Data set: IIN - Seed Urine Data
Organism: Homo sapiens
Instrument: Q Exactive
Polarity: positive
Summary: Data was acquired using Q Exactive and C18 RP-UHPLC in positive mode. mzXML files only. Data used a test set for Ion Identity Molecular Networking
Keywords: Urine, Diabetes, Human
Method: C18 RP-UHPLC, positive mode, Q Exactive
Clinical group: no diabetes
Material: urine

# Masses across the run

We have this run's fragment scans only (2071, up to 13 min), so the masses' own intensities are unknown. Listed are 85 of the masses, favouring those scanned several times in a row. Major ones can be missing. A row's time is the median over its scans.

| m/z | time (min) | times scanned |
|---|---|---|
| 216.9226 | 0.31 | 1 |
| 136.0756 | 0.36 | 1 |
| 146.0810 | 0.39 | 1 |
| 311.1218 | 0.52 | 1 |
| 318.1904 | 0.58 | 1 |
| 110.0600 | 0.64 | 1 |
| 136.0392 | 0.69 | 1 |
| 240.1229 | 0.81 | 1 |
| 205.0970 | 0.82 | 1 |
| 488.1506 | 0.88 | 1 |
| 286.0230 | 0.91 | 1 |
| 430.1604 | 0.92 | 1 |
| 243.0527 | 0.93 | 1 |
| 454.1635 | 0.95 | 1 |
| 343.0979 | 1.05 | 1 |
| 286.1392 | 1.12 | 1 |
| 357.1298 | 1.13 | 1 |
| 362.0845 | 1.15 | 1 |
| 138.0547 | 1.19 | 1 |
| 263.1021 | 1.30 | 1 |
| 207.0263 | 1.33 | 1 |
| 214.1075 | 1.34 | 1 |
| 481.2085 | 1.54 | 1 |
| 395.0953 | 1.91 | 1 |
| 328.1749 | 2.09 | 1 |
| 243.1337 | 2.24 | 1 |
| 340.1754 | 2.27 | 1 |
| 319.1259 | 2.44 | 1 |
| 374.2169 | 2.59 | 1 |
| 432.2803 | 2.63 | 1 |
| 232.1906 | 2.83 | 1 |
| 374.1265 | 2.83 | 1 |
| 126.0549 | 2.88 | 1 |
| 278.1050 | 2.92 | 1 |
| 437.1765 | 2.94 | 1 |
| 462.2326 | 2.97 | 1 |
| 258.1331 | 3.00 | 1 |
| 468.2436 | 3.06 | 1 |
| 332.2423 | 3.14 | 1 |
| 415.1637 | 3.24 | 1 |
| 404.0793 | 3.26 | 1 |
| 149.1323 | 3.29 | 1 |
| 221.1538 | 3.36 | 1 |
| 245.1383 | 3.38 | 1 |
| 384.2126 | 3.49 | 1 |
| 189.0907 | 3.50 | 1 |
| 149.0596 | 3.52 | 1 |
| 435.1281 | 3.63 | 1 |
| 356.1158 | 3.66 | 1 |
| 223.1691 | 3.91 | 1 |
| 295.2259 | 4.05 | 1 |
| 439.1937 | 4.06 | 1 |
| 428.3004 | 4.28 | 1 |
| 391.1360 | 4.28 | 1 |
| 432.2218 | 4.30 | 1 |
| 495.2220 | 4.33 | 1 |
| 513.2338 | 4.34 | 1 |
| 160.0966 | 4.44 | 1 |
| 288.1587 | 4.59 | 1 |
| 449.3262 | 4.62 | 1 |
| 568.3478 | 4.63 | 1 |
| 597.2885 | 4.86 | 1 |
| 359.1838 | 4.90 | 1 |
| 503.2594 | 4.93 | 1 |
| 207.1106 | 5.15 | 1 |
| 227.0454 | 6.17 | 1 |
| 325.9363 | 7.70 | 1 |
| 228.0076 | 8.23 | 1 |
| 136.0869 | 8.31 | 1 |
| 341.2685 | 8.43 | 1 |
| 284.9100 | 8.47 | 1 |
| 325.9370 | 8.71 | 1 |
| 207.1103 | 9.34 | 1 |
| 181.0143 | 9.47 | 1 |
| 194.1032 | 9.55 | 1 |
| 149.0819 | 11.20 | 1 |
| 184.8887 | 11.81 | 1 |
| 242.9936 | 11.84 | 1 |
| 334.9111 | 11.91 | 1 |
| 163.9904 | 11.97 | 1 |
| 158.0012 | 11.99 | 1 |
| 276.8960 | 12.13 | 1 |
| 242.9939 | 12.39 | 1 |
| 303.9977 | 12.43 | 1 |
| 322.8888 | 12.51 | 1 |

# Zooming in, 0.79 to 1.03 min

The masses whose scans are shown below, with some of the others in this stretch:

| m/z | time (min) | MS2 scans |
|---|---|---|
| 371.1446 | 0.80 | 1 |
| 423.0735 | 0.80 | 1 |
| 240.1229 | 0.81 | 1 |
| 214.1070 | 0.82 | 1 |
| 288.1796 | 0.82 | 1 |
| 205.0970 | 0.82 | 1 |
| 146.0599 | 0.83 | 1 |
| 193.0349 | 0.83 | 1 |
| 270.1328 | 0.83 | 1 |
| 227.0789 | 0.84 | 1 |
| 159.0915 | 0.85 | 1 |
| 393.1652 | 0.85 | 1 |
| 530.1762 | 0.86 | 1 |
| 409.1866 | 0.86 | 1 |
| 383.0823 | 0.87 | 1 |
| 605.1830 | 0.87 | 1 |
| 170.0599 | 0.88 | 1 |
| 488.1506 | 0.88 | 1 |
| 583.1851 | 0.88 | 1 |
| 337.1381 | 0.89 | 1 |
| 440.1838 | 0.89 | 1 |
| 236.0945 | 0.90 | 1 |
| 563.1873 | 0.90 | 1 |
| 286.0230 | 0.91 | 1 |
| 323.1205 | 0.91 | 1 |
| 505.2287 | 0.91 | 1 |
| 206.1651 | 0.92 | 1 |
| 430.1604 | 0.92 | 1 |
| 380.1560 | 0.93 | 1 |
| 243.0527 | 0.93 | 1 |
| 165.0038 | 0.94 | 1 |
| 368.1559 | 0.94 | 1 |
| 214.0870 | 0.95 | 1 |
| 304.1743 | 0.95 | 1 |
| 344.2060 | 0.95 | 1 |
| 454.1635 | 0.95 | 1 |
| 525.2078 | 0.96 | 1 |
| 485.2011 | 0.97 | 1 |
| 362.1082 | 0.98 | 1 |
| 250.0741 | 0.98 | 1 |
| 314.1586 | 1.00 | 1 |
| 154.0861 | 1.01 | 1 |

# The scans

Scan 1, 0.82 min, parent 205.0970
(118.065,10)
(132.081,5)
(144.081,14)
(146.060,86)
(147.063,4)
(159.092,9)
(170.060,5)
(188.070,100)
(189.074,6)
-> [M+H]+, C11H12N2O2, NC(Cc1c[nH]c2ccccc12)C(=O)O, Tryptophan [level 2] The isomer O=C(O)CNCc1c[nH]c2ccccc12 fits about as well.
Assigned peaks:
- 118.065 = C8H8N+ loss of C3H5NO2
- 132.081 = C9H10N+ loss of C2H3NO2
- 144.081 = C10H10N+ loss of CH3NO2
- 146.060 = C9H8NO+ loss of C2H5NO
- 159.092 = C10H11N2+ loss of CH2O2
- 170.060 = C11H8NO+ loss of H2O + NH3
- 188.070 = C11H10NO2+ loss of NH3

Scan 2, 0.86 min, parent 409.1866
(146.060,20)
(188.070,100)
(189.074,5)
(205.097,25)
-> Elutes with scan 1, and together they fit one molecule, C11H12N2O2, as [M+H]+ there and [2M+H]+ here. The ion is then C22H25N4O4+.
Assigned peaks:
- 146.060 = C9H8NO+
- 188.070 = C11H10NO2+
- 205.097 = C11H13N2O2+

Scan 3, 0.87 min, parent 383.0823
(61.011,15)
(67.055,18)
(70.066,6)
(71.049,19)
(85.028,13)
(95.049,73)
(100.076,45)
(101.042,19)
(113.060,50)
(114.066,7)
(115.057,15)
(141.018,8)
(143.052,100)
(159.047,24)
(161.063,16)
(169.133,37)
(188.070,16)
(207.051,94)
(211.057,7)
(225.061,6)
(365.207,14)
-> Neutral losses: C6H8O6 to 207.051. Fragments with one fitting formula: 169.133 C9H17N2O+, 141.018 C6H5O4+, 114.066 C4H8N3O+, 113.060 C6H9O2+, 100.076 C5H10NO+, 95.049 C6H7O+, 85.028 C4H5O2+, 71.049 C4H7O+, 70.066 C4H8N+, 67.055 C5H7+.

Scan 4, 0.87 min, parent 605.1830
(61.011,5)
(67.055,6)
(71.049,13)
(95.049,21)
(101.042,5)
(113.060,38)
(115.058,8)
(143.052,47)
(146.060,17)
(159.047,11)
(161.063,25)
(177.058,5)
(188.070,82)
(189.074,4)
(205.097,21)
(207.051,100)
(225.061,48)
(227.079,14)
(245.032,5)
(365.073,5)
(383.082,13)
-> Fragments with one fitting formula: 113.060 C6H9O2+, 95.049 C6H7O+, 71.049 C4H7O+, 67.055 C5H7+.

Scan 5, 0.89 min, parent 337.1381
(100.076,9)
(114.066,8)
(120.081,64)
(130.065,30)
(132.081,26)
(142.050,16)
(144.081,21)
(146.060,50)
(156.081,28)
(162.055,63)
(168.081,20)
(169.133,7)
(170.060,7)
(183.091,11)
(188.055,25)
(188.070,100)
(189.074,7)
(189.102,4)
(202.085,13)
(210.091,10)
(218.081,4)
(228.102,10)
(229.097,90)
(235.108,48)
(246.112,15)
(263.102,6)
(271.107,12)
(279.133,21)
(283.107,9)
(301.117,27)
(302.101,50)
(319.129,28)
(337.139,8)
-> Likely formula C16H20N2O6 ([M+H]+, ion C16H21N2O6+). (p = 0.92).
Assigned peaks:
- 100.076 = C5H10NO+
- 120.081 = C8H10N+
- 130.065 = C9H8N+
- 132.081 = C9H10N+
- 142.050 = C6H8NO3+
- 144.081 = C10H10N+
- 146.060 = C9H8NO+
- 156.081 = C11H10N+
- 162.055 = C9H8NO2+
- 168.081 = C12H10N+
- 169.133 = C9H17N2O+
- 170.060 = C11H8NO+
- 183.091 = C12H11N2+
- 188.055 = C7H10NO5+
- 188.070 = C11H10NO2+
- 189.102 = C11H13N2O+
- 202.085 = C12H12NO2+
- 210.091 = C14H12NO+
- 218.081 = C12H12NO3+
- 228.102 = C14H14NO2+
- 229.097 = C13H13N2O2+
- 235.108 = C12H15N2O3+
- 246.112 = C14H16NO3+ loss of C2H5NO3
- 263.102 = C13H15N2O4+ loss of C3H6O2
- 271.107 = C15H15N2O3+
- 279.133 = C14H19N2O4+ loss of C2H2O2
- 283.107 = C16H15N2O3+ loss of 3 H2O
- 301.117 = C16H17N2O4+ loss of 2 H2O
- 302.101 = C16H16NO5+ loss of H2O + NH3
- 319.129 = C16H19N2O5+ loss of H2O
- 337.139 = C16H21N2O6+ (precursor)

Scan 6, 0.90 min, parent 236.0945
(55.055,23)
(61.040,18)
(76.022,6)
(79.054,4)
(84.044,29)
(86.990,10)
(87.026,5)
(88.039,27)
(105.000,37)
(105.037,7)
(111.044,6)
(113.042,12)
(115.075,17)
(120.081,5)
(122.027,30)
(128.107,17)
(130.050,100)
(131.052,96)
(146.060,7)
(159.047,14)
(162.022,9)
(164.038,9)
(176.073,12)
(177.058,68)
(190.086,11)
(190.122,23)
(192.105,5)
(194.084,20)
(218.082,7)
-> Likely formula C9H17NO4S ([M+H]+, ion C9H18NO4S+). (p = 0.99). Likely class: Carboxylic acids and derivatives.
Assigned peaks:
- 55.055 = C4H7+
- 76.022 = C2H6NS+
- 79.054 = C6H7+
- 84.044 = C4H6NO+
- 86.990 = C3H3OS+
- 87.026 = C4H7S+
- 88.039 = C3H6NO2+
- 105.000 = C3H5O2S+
- 105.037 = C4H9OS+
- 111.044 = C6H7O2+
- 113.042 = C6H9S+
- 115.075 = C6H11O2+
- 120.081 = C8H10N+
- 122.027 = C3H8NO2S+
- 128.107 = C7H14NO+
- 130.050 = C5H8NO3+
- 131.052 = C6H11OS+
- 146.060 = C9H8NO+
- 159.047 = C7H11O2S+ loss of C2H7NO2
- 162.022 = C5H8NO3S+ loss of C4H10O
- 164.038 = C5H10NO3S+ loss of C4H8O
- 176.073 = C7H14NO2S+ loss of C2H4O2
- 177.058 = C7H13O3S+ loss of C2H5NO
- 192.105 = C8H18NO2S+ loss of CO2
- 194.084 = C7H16NO3S+ loss of C2H2O
Chance of each structure for C9H17NO4S [M+H]+:
- 2-acetamido-3-(4-hydroxybutan-2-ylsulfanyl)propanoic acid, CC(=O)NC(CSC(C)CCO)C(=O)O, p=0.12
- CC(=O)NC(CSCC(C)CO)C(=O)O, p=0.05
- not listed, p=0.83

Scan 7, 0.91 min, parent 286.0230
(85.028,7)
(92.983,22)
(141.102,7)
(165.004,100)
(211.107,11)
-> Fragments with one fitting formula: 85.028 C4H5O2+.

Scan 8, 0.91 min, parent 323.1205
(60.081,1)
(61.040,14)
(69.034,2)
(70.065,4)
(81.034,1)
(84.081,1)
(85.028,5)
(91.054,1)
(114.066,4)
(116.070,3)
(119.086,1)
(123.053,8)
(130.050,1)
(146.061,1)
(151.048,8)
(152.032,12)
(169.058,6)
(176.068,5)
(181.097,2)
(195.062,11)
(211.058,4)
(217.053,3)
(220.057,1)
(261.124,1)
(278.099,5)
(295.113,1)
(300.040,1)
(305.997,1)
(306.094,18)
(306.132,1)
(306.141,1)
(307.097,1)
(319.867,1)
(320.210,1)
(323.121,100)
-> Likely formula C13H20N2O6 ([M+Na]+, ion C13H20N2NaO6+). (p = 0.92). Likely class: Carboxylic acids and derivatives.
Assigned peaks:
- 60.081 = C3H10N+
- 69.034 = C4H5O+
- 70.065 = C4H8N+
- 81.034 = C5H5O+
- 84.081 = C5H10N+
- 85.028 = C4H5O2+
- 91.054 = C7H7+
- 116.070 = C5H10NO2+
- 119.086 = C9H11+
- 123.053 = C4H8N2NaO+
- 130.050 = C5H8NO3+
- 146.061 = C9H8NO+
- 151.048 = C5H8N2NaO2+
- 152.032 = C5H7NNaO3+
- 169.058 = C5H10N2NaO3+
- 176.068 = C8H11NNaO2+
- 181.097 = C9H13N2O2+
- 195.062 = C8H12NaO4+
- 211.058 = C8H12NaO5+
- 278.099 = C12H17NNaO5+ loss of CH3NO
- 306.094 = C13H17NNaO6+ loss of NH3
- 323.121 = C13H20N2NaO6+ (precursor)

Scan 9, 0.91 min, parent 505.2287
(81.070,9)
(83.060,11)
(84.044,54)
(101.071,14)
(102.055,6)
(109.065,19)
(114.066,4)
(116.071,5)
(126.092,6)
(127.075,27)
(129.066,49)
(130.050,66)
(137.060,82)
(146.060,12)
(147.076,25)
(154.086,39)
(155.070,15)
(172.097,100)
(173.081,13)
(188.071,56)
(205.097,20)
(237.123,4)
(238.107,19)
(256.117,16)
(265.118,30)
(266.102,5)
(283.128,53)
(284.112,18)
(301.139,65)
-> Likely formula C24H32N4O8 ([M+H]+, ion C24H33N4O8+). (p = 0.96).
Assigned peaks:
- 81.070 = C6H9+
- 83.060 = C4H7N2+
- 84.044 = C4H6NO+
- 101.071 = C4H9N2O+
- 102.055 = C4H8NO2+
- 109.065 = C7H9O+
- 114.066 = C4H8N3O+
- 116.071 = C5H10NO2+
- 126.092 = C7H12NO+
- 127.075 = C7H11O2+
- 129.066 = C5H9N2O2+
- 130.050 = C5H8NO3+
- 137.060 = C8H9O2+
- 146.060 = C9H8NO+
- 147.076 = C5H11N2O3+
- 154.086 = C8H12NO2+
- 155.070 = C8H11O3+
- 172.097 = C8H14NO3+
- 173.081 = C8H13O4+
- 188.071 = C11H10NO2+
- 205.097 = C11H13N2O2+
- 237.123 = C12H17N2O3+
- 238.107 = C12H16NO4+
- 256.117 = C12H18NO5+
- 265.118 = C13H17N2O4+
- 266.102 = C13H16NO5+
- 283.128 = C13H19N2O5+
- 284.112 = C13H18NO6+
- 301.139 = C13H21N2O6+

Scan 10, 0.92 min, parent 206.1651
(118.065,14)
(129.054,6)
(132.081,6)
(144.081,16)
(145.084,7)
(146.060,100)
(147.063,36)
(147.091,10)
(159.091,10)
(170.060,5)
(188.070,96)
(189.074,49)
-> Fragments with one fitting formula: 147.091 C9H11N2+, 132.081 C9H10N+, 118.065 C8H8N+.

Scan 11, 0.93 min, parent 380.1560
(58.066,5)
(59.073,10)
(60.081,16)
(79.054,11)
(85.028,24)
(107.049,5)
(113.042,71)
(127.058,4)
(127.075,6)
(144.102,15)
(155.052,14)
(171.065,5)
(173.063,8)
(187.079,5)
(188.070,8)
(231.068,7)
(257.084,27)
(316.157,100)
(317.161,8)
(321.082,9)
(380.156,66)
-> Fragments with one fitting formula: 144.102 C7H14NO2+, 127.075 C7H11O2+, 85.028 C4H5O2+, 79.054 C6H7+, 60.081 C3H10N+.

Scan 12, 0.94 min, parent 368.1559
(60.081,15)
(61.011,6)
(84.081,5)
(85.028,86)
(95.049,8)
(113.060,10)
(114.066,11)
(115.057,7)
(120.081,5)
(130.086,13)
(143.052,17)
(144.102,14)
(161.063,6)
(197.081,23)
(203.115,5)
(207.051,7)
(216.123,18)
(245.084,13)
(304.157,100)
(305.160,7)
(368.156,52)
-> Fragments with one fitting formula: 144.102 C7H14NO2+, 130.086 C6H12NO2+, 114.066 C4H8N3O+, 113.060 C6H9O2+, 95.049 C6H7O+, 85.028 C4H5O2+, 60.081 C3H10N+.

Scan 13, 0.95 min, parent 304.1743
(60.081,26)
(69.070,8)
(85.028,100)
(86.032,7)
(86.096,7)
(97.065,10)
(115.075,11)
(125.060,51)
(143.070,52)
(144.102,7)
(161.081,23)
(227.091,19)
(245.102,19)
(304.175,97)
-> Lipid: CAR 7:1;O2 (C14H25NO6, [M+H]+).
Assigned peaks:
- 60.081 = C3H10N+
- 69.070 = C5H9+
- 85.028 = C4H5O2+
- 86.096 = C5H12N+
- 97.065 = C6H9O+
- 115.075 = C6H11O2+
- 125.060 = C7H9O2+
- 143.070 = C7H11O3+
- 144.102 = C7H14NO2+
- 161.081 = C7H13O4+
- 227.091 = C11H15O5+
- 245.102 = C11H17O6+ loss of C3H9N
- 304.175 = C14H26NO6+ (precursor)

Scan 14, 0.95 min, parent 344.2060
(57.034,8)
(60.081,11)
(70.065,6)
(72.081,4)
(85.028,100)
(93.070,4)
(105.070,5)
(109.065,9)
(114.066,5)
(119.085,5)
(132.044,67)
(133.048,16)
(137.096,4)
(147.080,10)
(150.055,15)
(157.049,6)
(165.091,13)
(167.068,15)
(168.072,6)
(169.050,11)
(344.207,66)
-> acylcarnitine; CAR 10:2;O2; C17H29NO6; [M+H]+.
Assigned peaks:
- 57.034 = C3H5O+
- 60.081 = C3H10N+
- 70.065 = C4H8N+
- 72.081 = C4H10N+
- 85.028 = C4H5O2+
- 93.070 = C7H9+
- 105.070 = C8H9+
- 109.065 = C7H9O+
- 119.085 = C9H11+
- 132.044 = C8H6NO+
- 137.096 = C9H13O+
- 147.080 = C10H11O+
- 150.055 = C8H8NO2+
- 157.049 = C7H9O4+
- 165.091 = C10H13O2+
- 169.050 = C8H9O4+
- 344.207 = C17H30NO6+ (precursor)

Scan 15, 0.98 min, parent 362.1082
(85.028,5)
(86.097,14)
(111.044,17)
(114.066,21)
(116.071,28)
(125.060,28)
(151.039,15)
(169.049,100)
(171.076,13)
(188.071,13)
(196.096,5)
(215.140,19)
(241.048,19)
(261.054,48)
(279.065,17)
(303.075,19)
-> Ion formula C14H20NO10+; adduct and structure open. (p = 0.99).
Assigned peaks:
- 85.028 = C4H5O2+
- 111.044 = C6H7O2+
- 125.060 = C7H9O2+
- 151.039 = C8H7O3+
- 169.049 = C8H9O4+
- 188.071 = C11H10NO2+
- 196.096 = C10H14NO3+

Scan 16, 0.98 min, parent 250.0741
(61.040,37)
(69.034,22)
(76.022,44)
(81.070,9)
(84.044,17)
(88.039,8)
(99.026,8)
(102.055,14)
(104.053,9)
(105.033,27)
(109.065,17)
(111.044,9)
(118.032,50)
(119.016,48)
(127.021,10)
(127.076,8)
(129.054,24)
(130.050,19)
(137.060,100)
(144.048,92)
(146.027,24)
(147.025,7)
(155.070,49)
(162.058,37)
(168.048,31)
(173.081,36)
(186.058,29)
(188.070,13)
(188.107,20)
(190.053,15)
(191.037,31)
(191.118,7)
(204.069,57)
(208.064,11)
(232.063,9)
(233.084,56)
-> Likely formula C9H15NO5S ([M+H]+, ion C9H16NO5S+). (p = 0.98).
Assigned peaks:
- 69.034 = C4H5O+
- 76.022 = C2H6NS+
- 81.070 = C6H9+
- 84.044 = C4H6NO+
- 88.039 = C3H6NO2+
- 99.026 = C5H7S+
- 102.055 = C4H8NO2+
- 104.053 = C4H10NS+
- 105.033 = C7H5O+
- 109.065 = C7H9O+
- 111.044 = C6H7O2+
- 118.032 = C4H8NOS+
- 119.016 = C4H7O2S+
- 127.021 = C6H7OS+
- 127.076 = C7H11O2+
- 129.054 = C6H9O3+
- 130.050 = C5H8NO3+
- 137.060 = C8H9O2+
- 144.048 = C6H10NOS+
- 146.027 = C5H8NO2S+
- 155.070 = C8H11O3+ loss of CH5NO2S
- 162.058 = C6H12NO2S+ loss of C3H4O3
- 168.048 = C8H10NOS+
- 173.081 = C8H13O4+ loss of CH3NOS
- 186.058 = C8H12NO2S+ loss of CH2O2 + H2O
- 190.053 = C7H12NO3S+ loss of C2H4O2
- 191.037 = C7H11O4S+ loss of C2H5NO
- 204.069 = C8H14NO3S+ loss of CH2O2
- 208.064 = C7H14NO4S+ loss of C2H2O
- 232.063 = C9H14NO4S+ loss of H2O
Chance of each structure for C9H15NO5S [M+H]+:
- CC(=O)NC(CSCC(C)C(=O)O)C(=O)O, p=0.16
- 3-[(2R)-2-acetamido-2-carboxyethyl]sulfanylbutanoic acid, CC(=O)NC(CSC(C)CC(=O)O)C(=O)O, p=0.10
- not listed, p=0.74

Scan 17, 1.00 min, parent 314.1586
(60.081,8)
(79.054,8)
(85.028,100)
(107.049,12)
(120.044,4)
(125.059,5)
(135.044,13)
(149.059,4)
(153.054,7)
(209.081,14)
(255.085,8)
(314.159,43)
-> Ion formula C15H24NO6+; adduct and structure open. (p = 1.00).
Assigned peaks:
- 60.081 = C3H10N+
- 79.054 = C6H7+
- 85.028 = C4H5O2+
- 107.049 = C7H7O+
- 120.044 = C7H6NO+
- 125.059 = C7H9O2+
- 135.044 = C8H7O2+
- 149.059 = C9H9O2+
- 153.054 = C8H9O3+
- 209.081 = C11H13O4+
- 255.085 = C12H15O6+ loss of C3H9N
- 314.159 = C15H24NO6+ (precursor)

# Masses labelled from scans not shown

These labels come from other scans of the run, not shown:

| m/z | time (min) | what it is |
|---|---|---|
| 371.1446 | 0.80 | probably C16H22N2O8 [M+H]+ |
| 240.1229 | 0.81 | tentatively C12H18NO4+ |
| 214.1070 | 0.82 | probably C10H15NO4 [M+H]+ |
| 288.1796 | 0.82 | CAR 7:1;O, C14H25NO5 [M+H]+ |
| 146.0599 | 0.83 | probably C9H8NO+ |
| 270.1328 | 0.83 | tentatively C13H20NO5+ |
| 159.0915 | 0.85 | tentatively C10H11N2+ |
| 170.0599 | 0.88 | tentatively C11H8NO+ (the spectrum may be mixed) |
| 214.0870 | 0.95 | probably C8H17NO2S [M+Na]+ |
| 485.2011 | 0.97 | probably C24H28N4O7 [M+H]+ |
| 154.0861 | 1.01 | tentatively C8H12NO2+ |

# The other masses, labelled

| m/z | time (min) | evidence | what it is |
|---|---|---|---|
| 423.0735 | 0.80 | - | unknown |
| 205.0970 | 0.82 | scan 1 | putatively Tryptophan or an isomer, C11H12N2O2 [M+H]+ |
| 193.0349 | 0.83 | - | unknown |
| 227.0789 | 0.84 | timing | probably [M+Na]+ of the molecule that gives 205.0970 (putatively Tryptophan or an isomer) |
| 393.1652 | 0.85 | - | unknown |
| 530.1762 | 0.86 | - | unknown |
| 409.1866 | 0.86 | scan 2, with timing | probably [2M+H]+ of the molecule that gives 205.0970 (putatively Tryptophan or an isomer) |
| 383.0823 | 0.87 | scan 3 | unknown |
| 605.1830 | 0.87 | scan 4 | unknown |
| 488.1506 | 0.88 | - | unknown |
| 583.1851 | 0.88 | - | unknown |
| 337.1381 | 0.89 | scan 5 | probably C16H20N2O6 [M+H]+ |
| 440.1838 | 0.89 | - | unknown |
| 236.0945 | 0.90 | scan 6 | probably C9H17NO4S [M+H]+ |
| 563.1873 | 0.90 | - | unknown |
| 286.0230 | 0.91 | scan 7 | unknown |
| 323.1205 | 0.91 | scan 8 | probably C13H20N2O6 [M+Na]+ |
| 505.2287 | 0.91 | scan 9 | probably C24H32N4O8 [M+H]+ |
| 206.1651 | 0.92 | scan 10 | unknown |
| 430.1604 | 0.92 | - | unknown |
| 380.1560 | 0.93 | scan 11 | unknown |
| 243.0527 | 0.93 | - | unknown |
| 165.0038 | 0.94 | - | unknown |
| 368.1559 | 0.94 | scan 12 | unknown |
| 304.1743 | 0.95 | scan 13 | CAR 7:1;O2, C14H25NO6 [M+H]+ |
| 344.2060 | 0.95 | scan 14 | CAR 10:2;O2, C17H29NO6 [M+H]+ |
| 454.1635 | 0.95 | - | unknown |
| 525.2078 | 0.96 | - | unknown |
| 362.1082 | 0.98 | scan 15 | C14H20NO10+ |
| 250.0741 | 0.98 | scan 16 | probably C9H15NO5S [M+H]+ |
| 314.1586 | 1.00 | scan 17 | C15H24NO6+ |

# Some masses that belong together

- At 0.82 min, 3 masses probably come from one molecule, putatively Tryptophan or an isomer (C11H12N2O2): 205.0970 [M+H]+, 227.0789 [M+Na]+ and 409.1866 [2M+H]+.